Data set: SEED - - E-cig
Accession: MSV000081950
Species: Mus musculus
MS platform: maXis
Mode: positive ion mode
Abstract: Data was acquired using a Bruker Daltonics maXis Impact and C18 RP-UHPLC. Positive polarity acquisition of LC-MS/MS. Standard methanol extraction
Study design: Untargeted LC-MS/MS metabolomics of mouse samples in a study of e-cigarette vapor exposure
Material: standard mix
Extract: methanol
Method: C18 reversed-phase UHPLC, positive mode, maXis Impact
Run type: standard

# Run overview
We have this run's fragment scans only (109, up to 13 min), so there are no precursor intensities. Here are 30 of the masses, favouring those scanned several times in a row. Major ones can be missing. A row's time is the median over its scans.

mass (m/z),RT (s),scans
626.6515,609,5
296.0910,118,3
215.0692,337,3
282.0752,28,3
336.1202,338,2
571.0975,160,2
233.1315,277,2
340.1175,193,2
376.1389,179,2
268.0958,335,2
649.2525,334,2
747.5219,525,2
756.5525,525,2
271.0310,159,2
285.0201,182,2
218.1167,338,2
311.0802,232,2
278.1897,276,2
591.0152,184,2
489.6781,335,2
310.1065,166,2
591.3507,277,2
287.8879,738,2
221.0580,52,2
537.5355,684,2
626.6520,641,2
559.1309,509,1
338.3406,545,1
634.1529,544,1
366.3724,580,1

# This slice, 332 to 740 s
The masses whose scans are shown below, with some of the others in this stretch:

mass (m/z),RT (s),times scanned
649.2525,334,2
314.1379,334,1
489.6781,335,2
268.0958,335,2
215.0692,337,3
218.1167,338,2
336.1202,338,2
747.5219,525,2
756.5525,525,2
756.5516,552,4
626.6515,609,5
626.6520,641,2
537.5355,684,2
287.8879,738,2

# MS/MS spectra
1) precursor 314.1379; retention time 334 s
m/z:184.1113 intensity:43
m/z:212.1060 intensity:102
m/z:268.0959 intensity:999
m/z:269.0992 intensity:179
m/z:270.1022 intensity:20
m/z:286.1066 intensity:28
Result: [M+H]+ of C18H19NO4, probably Coumarin 314, CCOC(=O)c1cc2cc3c4c(c2oc1=O)CCCN4CCC3. Confidence 0.89.
Chance of each structure for C18H19NO4 [M+H]+:
  Coumarin 314, CCOC(=O)c1cc2cc3c4c(c2oc1=O)CCCN4CCC3 0.89
  not listed 0.11
Annotated peaks:
  184.1113 C13H14N+
  212.1060 C14H14NO+
  268.0959 C16H14NO3+ loss of C2H6O

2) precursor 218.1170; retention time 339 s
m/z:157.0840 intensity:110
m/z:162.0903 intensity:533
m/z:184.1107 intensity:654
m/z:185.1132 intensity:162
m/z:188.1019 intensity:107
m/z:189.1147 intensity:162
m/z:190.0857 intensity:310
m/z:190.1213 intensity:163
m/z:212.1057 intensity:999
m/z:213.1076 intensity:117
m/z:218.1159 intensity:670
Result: The ion is C13H16NO2+.

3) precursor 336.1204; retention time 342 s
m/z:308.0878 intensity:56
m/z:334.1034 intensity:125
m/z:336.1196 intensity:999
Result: Comes out with scan 1, and together they fit one molecule, C18H19NO4, as [M+H]+ there and [M+Na]+ here. So this ion is probably C18H19NNaO4+.

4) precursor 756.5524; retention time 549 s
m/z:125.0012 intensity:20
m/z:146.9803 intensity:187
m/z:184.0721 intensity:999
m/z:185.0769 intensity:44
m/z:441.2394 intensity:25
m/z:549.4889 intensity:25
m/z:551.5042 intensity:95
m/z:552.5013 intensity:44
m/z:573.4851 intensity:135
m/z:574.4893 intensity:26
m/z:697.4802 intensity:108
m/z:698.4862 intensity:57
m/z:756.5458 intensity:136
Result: Ion C42H79NO8P+, likely [M+H]+ of C42H78NO8P; structure open. Confidence 0.93.
Annotated peaks:
  184.0721 C5H15NO4P+
  573.4851 C37H65O4+
  697.4802 C39H70O8P+ loss of C3H9N
  756.5458 C42H79NO8P+ (precursor)

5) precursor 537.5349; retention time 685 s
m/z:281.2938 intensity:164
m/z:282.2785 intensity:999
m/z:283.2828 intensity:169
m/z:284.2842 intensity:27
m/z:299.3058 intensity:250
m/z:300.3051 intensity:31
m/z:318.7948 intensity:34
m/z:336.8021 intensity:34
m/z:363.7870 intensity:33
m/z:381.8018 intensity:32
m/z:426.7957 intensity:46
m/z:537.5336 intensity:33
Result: Tentatively N-[2-(hexadecanoylamino)ethyl]hexadecanamide, CCCCCCCCCCCCCCCC(=O)NCCNC(=O)CCCCCCCCCCCCCCC or a related isomer (C34H68N2O2, [M+H]+). Confidence 0.67. Class: Fatty Acyls. A better scan would help confirm this.
Annotated peaks:
  281.2938 C18H37N2+
  282.2785 C18H36NO+
  299.3058 C18H39N2O+
  537.5336 C34H69N2O2+ (precursor)

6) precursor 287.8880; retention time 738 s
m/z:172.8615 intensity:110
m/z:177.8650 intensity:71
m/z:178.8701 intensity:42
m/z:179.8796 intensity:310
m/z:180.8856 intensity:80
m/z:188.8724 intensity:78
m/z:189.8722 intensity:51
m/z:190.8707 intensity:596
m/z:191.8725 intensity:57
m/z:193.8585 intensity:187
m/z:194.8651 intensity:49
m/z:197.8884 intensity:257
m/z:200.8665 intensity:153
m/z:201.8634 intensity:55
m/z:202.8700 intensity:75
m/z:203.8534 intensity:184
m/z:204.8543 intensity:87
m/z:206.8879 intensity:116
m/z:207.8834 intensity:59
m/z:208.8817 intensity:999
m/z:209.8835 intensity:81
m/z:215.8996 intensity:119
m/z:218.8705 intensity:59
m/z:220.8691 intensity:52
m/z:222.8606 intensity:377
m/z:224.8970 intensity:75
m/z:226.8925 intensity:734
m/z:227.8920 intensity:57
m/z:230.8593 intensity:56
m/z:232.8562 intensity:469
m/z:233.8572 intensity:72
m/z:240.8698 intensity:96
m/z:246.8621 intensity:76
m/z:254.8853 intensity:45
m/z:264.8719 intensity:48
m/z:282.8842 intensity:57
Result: Likely inorganic or metal-containing ion. Confidence 0.80.

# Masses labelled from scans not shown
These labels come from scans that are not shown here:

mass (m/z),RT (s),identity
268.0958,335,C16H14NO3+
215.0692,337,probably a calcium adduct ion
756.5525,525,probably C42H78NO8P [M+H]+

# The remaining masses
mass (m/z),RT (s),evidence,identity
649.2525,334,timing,"probably [2M+Na]+ of the molecule that gives 314.1379 (likely Coumarin 314), usually a lab contaminant"
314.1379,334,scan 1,"likely Coumarin 314, C18H19NO4 [M+H]+, usually a lab contaminant"
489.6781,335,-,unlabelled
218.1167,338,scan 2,probably C13H16NO2+
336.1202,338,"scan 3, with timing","probably [M+Na]+ of the molecule that gives 314.1379 (likely Coumarin 314), usually a lab contaminant"
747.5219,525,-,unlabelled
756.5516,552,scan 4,probably C42H78NO8P [M+H]+
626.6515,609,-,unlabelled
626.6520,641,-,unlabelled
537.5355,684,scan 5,"tentatively N-[2-(hexadecanoylamino)ethyl]hexadecanamide or an isomer, C34H68N2O2 [M+H]+, usually a lab contaminant"
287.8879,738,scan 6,probably an inorganic or metal-containing ion

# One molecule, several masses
- At 334 s, 3 masses probably come from one molecule, likely Coumarin 314 (C18H19NO4), usually a lab contaminant: 314.1379 [M+H]+, 336.1202 [M+Na]+ and 649.2525 [2M+Na]+.